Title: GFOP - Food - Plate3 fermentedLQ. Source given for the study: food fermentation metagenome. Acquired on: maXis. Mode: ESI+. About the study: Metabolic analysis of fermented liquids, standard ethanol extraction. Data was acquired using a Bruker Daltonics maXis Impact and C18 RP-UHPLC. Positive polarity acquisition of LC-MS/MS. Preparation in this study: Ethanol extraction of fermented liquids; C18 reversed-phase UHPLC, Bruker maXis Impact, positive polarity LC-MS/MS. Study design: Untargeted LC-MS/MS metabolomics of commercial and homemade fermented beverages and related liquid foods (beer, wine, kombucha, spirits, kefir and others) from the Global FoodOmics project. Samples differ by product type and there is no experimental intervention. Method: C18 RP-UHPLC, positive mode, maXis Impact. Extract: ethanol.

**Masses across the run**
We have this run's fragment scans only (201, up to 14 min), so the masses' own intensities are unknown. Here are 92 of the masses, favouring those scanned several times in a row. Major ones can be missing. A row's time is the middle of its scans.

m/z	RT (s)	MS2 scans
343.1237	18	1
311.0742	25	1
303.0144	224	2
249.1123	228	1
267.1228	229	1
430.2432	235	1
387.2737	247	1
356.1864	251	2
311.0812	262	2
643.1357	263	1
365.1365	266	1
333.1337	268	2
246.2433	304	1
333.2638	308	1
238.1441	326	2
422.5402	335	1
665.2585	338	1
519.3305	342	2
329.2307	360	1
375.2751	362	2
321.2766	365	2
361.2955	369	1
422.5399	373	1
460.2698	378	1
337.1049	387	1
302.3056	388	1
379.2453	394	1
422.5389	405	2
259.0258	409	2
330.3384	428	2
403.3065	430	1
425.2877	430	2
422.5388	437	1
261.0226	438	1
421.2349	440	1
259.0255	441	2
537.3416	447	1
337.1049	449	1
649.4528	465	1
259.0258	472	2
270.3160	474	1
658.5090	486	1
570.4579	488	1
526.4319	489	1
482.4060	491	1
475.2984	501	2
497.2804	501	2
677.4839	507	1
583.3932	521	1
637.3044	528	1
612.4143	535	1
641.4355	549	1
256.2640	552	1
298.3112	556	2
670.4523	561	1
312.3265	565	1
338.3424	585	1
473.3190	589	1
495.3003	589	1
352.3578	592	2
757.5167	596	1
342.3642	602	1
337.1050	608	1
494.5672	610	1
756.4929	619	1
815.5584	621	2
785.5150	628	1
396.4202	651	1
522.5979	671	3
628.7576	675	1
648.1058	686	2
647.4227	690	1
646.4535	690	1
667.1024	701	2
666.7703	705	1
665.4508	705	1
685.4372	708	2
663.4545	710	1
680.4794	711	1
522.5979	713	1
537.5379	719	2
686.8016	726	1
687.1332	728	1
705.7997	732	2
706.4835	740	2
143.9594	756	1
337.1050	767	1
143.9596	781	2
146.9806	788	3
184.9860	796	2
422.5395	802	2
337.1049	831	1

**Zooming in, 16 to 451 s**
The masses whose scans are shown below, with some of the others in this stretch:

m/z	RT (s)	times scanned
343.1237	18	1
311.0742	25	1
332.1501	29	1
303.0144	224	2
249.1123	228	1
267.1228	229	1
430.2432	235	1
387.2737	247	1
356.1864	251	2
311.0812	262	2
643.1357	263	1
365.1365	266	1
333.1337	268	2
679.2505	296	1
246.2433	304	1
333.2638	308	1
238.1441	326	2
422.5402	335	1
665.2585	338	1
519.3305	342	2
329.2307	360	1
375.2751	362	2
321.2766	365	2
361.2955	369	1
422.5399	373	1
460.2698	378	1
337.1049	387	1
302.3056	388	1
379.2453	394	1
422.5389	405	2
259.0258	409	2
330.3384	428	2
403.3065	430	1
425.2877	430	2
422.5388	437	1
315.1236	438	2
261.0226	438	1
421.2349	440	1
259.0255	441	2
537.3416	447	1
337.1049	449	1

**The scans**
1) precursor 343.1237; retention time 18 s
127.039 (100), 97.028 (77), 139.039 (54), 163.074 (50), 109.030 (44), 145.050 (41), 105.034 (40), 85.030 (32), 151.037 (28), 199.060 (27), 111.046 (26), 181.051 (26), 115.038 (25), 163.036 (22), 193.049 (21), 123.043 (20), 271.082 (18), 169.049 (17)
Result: Ion C12H23O11+, likely [M+H]+ of C12H22O11; structure open. Confidence 0.95.
Annotated peaks:
85.030: C4H5O2+
97.028: C5H5O2+
105.034: C7H5O+
109.030: C6H5O2+
115.038: C5H7O3+
123.043: C7H7O2+
127.039: C6H7O3+
139.039: C7H7O3+
145.050: C6H9O4+
169.049: C8H9O4+
181.051: C9H9O4+
193.049: C10H9O4+
199.060: C9H11O5+
271.082: C12H15O7+
Possible structures for C12H22O11 [M+H]+ (probability):
O=C(C(O)C(O)C(O)C(O)CO)C1OC(CO)C(O)C(O)C1O, p=0.15
O=CC(OC(C=O)C(O)C(O)C(O)CO)C(O)C(O)C(O)CO, p=0.07
OCC1OC(C2(O)C(O)C(O)OC(CO)C2O)C(O)C(O)C1O, p=0.04
something else, p=0.74

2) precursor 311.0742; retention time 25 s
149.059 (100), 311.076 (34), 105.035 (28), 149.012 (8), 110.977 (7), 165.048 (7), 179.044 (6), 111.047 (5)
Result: Ion formula C12H16NaO8+; adduct and structure open. This ion alone may not settle the call. Confidence 0.90.
Annotated peaks:
105.035: C7H5O+
149.059: C9H9O2+
311.076: C12H16NaO8+ precursor

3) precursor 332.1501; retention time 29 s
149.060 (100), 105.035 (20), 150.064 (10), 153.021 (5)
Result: C18H18O5, seen as [M+NH4]+; assigned to Diethylene glycol dibenzoate, O=C(OCCOCCOC(=O)c1ccccc1)c1ccccc1. Confidence 0.97.
Annotated peaks:
105.035: C7H5O+ benzoyl
149.060: C9H9O2+ (piece *CCOC(=O)c1ccccc1)
Possible structures for C18H18O5 [M+NH4]+ (probability):
Diethylene glycol dibenzoate, O=C(OCCOCCOC(=O)c1ccccc1)c1ccccc1, p=0.97
something else, p=0.03

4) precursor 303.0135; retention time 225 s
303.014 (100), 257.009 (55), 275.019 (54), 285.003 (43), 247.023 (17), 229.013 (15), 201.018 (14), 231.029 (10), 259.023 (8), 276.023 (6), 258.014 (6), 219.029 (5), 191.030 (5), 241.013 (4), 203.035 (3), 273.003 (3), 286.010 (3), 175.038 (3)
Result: [M+H]+ of Ellagic acid (C14H6O8); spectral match. O=c1oc2c(O)c(O)cc3c(=O)oc4c(O)c(O)cc1c4c23.
Annotated peaks:
203.035: C11H7O4+ (loss of C3O4)
219.029: C11H7O5+ (loss of C3O3)
231.029: C12H7O5+ (loss of C2O3)
247.023: C12H7O6+ (loss of C2O2)
259.023: C13H7O6+ (loss of CO2)
275.019: C13H7O7+ (loss of CO)
303.014: C14H7O8+ precursor

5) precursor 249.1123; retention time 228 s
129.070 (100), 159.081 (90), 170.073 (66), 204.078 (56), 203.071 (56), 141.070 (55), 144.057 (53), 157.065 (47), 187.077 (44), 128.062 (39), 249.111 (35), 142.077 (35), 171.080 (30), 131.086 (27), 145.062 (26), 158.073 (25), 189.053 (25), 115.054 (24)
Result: Ion formula C14H17O4+; adduct and structure open. Confidence 1.00.
Annotated peaks:
115.054: C9H7+
129.070: C10H9+
131.086: C10H11+
141.070: C11H9+
157.065: C11H9O+ (loss of C3H8O3)
159.081: C11H11O+ (loss of C3H6O3)
171.080: C12H11O+ (loss of C2H6O3)
187.077: C12H11O2+ (loss of C2H6O2)
189.053: C11H9O3+ (loss of C3H8O)
203.071: C12H11O3+ (loss of C2H6O)
249.111: C14H17O4+ precursor

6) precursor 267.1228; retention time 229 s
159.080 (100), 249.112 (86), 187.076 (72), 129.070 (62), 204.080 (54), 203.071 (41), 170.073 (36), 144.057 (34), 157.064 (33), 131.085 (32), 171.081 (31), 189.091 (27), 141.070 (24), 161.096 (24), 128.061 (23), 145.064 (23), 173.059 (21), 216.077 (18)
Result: Ion C14H19O5+, likely [M+H]+ of C14H18O5; structure open. Confidence 0.97.
Annotated peaks:
129.070: C10H9+
131.085: C10H11+
141.070: C11H9+
145.064: C10H9O+
157.064: C11H9O+
159.080: C11H11O+
161.096: C11H13O+
171.081: C12H11O+
173.059: C11H9O2+
187.076: C12H11O2+
189.091: C12H13O2+ (loss of C2H6O3)
203.071: C12H11O3+
249.112: C14H17O4+ (loss of H2O)

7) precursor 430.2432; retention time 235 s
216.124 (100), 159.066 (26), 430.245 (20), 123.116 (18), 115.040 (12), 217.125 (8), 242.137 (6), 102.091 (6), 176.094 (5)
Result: Likely COC(=O)CCC(=O)OCCN1C(C)(C)CC(OC(=O)CCC(=O)OC)CC1(C)C (C21H35NO8, [M+H]+). Confidence 0.78.
Annotated peaks:
102.091: C5H12NO+
115.040: C5H7O3+ (piece *C(=O)CCC(=O)OC)
123.116: C9H15+
159.066: C7H11O4+ (piece *CCOC(=O)CCC(=O)OC)
216.124: C10H18NO4+
242.137: C12H20NO4+
430.245: C21H36NO8+ precursor
Possible structures for C21H35NO8 [M+H]+ (probability):
COC(=O)CCC(=O)OCCN1C(C)(C)CC(OC(=O)CCC(=O)OC)CC1(C)C, p=0.78
something else, p=0.22

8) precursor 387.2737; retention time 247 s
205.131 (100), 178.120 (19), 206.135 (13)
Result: Ion formula C20H36N4NaO2+; adduct and structure open. Confidence 0.98.
Annotated peaks:
178.120: C9H17NNaO+
205.131: C10H18N2NaO+

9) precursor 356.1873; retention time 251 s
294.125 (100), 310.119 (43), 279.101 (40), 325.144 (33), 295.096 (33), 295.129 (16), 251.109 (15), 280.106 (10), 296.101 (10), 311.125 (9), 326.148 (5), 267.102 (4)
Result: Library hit: Glaucine; C21H25NO4; [M+H]+; O(C)c1cc2c(cc1OC)CC1c3c(cc(OC)c(OC)c3-2)CCN1C. A positional isomer or stereoisomer could give the same spectrum.
Annotated peaks:
279.101: C18H15O3+
325.144: C20H21O4+ (loss of CH5N)

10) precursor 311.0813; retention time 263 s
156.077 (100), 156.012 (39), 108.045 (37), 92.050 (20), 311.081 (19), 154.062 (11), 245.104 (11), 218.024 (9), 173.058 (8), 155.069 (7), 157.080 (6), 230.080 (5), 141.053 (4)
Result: Likely Sulfadimethoxine, COc1cc(NS(=O)(=O)c2ccc(N)cc2)nc(OC)n1 (C12H14N4O4S, [M+H]+). Confidence 0.79.
Annotated peaks:
92.050: C6H6N+ (piece *c1ccc(N)cc1)
108.045: C6H6NO+
154.062: C6H8N3O2+ (piece *Nc1cc(OC)nc(OC)n1)
156.012: C6H6NO2S+ (piece *S(=O)(=O)c1ccc(N)cc1)
156.077: C6H10N3O2+ (piece *Nc1cc(OC)nc(OC)n1)
218.024: C6H8N3O4S+ (piece *S(=O)(=O)Nc1cc(OC)nc(OC)n1)
245.104: C12H13N4O2+ (loss of H2O2S)
311.081: C12H15N4O4S+ precursor
Possible structures for C12H14N4O4S [M+H]+ (probability):
Sulfadimethoxine, COc1cc(NS(=O)(=O)c2ccc(N)cc2)nc(OC)n1, p=0.79
sulphamoprine, COc1cc(OC)nc(NS(=O)(=O)c2ccc(N)cc2)n1, p=0.09
Sulfadoxine, COc1ncnc(NS(=O)(=O)c2ccc(N)cc2)c1OC, p=0.05
something else, p=0.07

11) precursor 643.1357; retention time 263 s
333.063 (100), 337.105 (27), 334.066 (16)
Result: Comes out with scan 10, and the two masses fit one molecule, C12H14N4O4S, as [M+H]+ there and [2M+Na]+ here. That would make the ion C24H28N8NaO8S2+.

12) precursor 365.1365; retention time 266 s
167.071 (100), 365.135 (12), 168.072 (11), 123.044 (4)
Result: Tentatively Di(propylene glycol) dibenzoate, CC(COCC(C)OC(=O)c1ccccc1)OC(=O)c1ccccc1 (C20H22O5, [M+Na]+). Confidence 0.55. Class: Benzene and substituted derivatives. This ion alone may not settle the call.
Annotated peaks:
123.044: C7H7O2+
167.071: C9H11O3+
365.135: C20H22NaO5+ precursor

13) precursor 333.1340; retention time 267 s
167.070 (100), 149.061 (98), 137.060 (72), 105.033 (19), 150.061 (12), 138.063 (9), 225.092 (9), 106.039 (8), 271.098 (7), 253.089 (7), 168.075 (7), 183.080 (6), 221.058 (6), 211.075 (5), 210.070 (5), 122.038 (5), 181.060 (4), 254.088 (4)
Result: Ion formula C18H21O6+; adduct and structure open. Confidence 1.00.
Annotated peaks:
105.033: C7H5O+
137.060: C8H9O2+
149.061: C9H9O2+
167.070: C9H11O3+
183.080: C13H11O+
211.075: C14H11O2+
225.092: C15H13O2+
271.098: C16H15O4+ (loss of C2H6O2)

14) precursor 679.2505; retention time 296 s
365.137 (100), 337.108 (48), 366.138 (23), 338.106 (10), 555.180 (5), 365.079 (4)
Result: Candidate ion formulas, none certain: C38H40NaO10+ 0.19. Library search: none.

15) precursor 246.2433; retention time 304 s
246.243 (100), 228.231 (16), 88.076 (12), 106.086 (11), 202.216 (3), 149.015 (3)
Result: Ion formula C14H32NO2+; adduct and structure open. Confidence 1.00.
Annotated peaks:
202.216: C12H28NO+ (loss of C2H4O)
228.231: C14H30NO+ (loss of H2O)
246.243: C14H32NO2+ precursor

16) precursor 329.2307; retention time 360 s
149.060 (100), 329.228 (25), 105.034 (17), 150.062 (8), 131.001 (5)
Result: Ion C18H33O5+, likely [M+H]+ of C18H32O5; structure open. A better scan would help confirm this. Confidence 0.75.
Annotated peaks:
105.034: C7H5O+
149.060: C9H9O2+

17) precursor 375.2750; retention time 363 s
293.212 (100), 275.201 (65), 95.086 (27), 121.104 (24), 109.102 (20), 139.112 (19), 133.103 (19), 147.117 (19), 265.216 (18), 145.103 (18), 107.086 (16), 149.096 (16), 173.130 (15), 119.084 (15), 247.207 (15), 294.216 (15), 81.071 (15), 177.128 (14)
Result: Ion C20H39O6+, likely [M+H]+ of C20H38O6; structure open. Confidence 0.97.
Annotated peaks:
81.071: C6H9+
95.086: C7H11+
107.086: C8H11+
109.102: C8H13+
139.112: C9H15O+
145.103: C11H13+
147.117: C11H15+
149.096: C10H13O+
177.128: C12H17O+
247.207: C17H27O+
265.216: C17H29O2+
275.201: C18H27O2+
293.212: C18H29O3+
Possible structures for C20H38O6 [M+H]+ (probability):
Dimethyl (+/-)-phloionate, COC(=O)CCCCCCCC(O)C(O)CCCCCCCC(=O)OC, p=0.12
CCOC(=O)CCCCCCCC(O)C(O)CCCCCCCC(=O)O (in silico), p=0.06
something else, p=0.82

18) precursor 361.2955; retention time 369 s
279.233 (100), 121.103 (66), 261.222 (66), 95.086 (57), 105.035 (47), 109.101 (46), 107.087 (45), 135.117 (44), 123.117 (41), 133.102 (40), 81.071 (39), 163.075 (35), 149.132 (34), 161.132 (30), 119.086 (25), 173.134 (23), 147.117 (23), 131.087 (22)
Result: Ion C20H41O5+, likely [M+H]+ of C20H40O5; structure open. Confidence 0.96. Class: Fatty Acyls.
Annotated peaks:
81.071: C6H9+
95.086: C7H11+
105.035: C7H5O+
109.101: C8H13+
119.086: C9H11+
121.103: C9H13+
123.117: C9H15+
131.087: C10H11+
133.102: C10H13+
135.117: C10H15+
147.117: C11H15+
149.132: C11H17+
161.132: C12H17+
261.222: C18H29O+
279.233: C18H31O2+

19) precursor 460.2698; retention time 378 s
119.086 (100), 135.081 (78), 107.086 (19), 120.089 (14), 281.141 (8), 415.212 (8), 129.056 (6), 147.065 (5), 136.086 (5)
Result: By mass alone: 119.086 C9H11+, 107.086 C8H11+. Formula: undetermined. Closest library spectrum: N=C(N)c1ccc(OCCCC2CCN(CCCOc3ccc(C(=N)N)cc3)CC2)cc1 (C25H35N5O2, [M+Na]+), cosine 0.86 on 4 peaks; too weak to name it.

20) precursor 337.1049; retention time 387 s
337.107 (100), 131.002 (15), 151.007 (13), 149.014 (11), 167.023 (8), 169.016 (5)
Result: Ion formula C18H18NaO5+; adduct and structure open. This ion alone may not settle the call.

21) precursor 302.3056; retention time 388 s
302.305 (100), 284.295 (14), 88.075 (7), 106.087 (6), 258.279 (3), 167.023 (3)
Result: Ion formula C18H40NO2+; adduct and structure open. Confidence 1.00.
Annotated peaks:
258.279: C16H36NO+ (loss of C2H4O)
284.295: C18H38NO+ (loss of H2O)
302.305: C18H40NO2+ precursor

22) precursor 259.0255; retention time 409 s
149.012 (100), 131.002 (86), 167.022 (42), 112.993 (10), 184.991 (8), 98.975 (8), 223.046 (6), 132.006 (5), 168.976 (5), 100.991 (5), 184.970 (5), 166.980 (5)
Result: Reads as metal adduct ion. Confidence 0.82.

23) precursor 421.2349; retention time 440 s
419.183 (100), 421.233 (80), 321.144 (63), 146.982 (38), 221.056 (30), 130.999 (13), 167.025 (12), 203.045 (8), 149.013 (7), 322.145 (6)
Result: C18H39O7P, seen as [M+Na]+; assigned to Tri(butoxyethyl)phosphate, CCCCOCCOP(=O)(OCCOCCCC)OCCOCCCC. Confidence 0.91. Class: Organic phosphoric acids and derivatives.
Annotated peaks:
146.982: C2H5NaO4P+
203.045: C6H13NaO4P+
321.144: C12H27NaO6P+
421.233: C18H39NaO7P+ precursor
Possible structures for C18H39O7P [M+Na]+ (probability):
Tri(butoxyethyl)phosphate, CCCCOCCOP(=O)(OCCOCCCC)OCCOCCCC, p=0.91
something else, p=0.09

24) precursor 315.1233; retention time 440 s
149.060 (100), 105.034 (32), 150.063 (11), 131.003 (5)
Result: Tentatively Diethylene glycol dibenzoate, O=C(OCCOCCOC(=O)c1ccccc1)c1ccccc1 (C18H18O5, [M+H]+). Confidence 0.69.
Annotated peaks:
105.034: C7H5O+
149.060: C9H9O2+
Possible structures for C18H18O5 [M+H]+ (probability):
Diethylene glycol dibenzoate, O=C(OCCOCCOC(=O)c1ccccc1)c1ccccc1, p=0.69
something else, p=0.31

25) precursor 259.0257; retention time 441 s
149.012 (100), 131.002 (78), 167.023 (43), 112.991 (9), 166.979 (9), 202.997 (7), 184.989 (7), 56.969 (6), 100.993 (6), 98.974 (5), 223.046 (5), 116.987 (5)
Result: Reads as metal adduct ion. Confidence 0.82.

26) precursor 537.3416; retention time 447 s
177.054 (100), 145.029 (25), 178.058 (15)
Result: Best ion formula, uncertain: C30H49O8+. Confidence 0.85.
Annotated peaks:
145.029: C9H5O2+
177.054: C10H9O3+

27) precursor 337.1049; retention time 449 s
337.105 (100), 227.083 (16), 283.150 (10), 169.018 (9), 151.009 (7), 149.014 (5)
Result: Ion formula C18H18NaO5+; adduct and structure open. This ion alone may not settle the call.

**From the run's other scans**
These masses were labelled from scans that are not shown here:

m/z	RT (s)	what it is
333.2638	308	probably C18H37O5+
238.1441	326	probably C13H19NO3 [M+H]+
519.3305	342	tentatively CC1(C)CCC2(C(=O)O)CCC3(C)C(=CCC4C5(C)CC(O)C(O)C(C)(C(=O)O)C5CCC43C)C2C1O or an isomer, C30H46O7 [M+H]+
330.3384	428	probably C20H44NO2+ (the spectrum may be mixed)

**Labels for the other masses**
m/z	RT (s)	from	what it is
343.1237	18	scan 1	probably C12H22O11 [M+H]+
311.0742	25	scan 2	probably C12H16NaO8+
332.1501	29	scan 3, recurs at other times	Diethylene glycol dibenzoate, C18H18O5 [M+NH4]+, usually a lab contaminant (perhaps background, or a peak's tail)
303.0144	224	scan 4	putatively Ellagic acid, C14H6O8 [M+H]+
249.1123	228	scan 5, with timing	probably [M+H-H2O]+ of the molecule that gives 267.1228 (C14H18O5)
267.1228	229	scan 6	probably C14H18O5 [M+H]+
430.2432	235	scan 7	likely COC(=O)CCC(=O)OCCN1C(C)(C)CC(OC(=O)CCC(=O)OC)CC1(C)C, C21H35NO8 [M+H]+, usually a lab contaminant
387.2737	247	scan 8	C20H36N4NaO2+
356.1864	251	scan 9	putatively Glaucine, C21H25NO4 [M+H]+
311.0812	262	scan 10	likely Sulfadimethoxine, C12H14N4O4S [M+H]+, often an added standard
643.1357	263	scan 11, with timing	probably [2M+Na]+ of the molecule that gives 311.0812 (likely Sulfadimethoxine), often an added standard
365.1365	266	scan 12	tentatively Di(propylene glycol) dibenzoate, C20H22O5 [M+Na]+, usually a lab contaminant
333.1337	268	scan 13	C18H21O6+
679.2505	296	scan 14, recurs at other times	unknown (perhaps background, or a peak's tail)
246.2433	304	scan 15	C14H32NO2+
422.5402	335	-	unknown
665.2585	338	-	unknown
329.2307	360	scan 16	probably C18H32O5 [M+H]+
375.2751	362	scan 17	probably C20H38O6 [M+H]+
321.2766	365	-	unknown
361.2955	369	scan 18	probably C20H40O5 [M+H]+
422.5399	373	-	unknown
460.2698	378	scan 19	unknown
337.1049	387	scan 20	probably C18H18NaO5+
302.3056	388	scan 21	C18H40NO2+
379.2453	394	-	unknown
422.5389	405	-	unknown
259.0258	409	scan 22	probably a metal adduct ion
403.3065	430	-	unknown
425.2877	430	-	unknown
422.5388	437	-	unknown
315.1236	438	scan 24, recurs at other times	tentatively Diethylene glycol dibenzoate, C18H18O5 [M+H]+, usually a lab contaminant (perhaps background, or a peak's tail)
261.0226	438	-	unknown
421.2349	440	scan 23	Tri(butoxyethyl)phosphate, C18H39O7P [M+Na]+, usually a lab contaminant
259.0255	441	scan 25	probably a metal adduct ion
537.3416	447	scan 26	tentatively C30H49O8+
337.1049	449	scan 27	probably C18H18NaO5+

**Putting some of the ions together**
- At 229 s, 2 masses probably come from one molecule, C14H18O5: 267.1228 [M+H]+ and 249.1123 [M+H-H2O]+.
- At 262 s, 2 masses probably come from one molecule, likely Sulfadimethoxine (C12H14N4O4S), often an added standard: 311.0812 [M+H]+ and 643.1357 [2M+Na]+.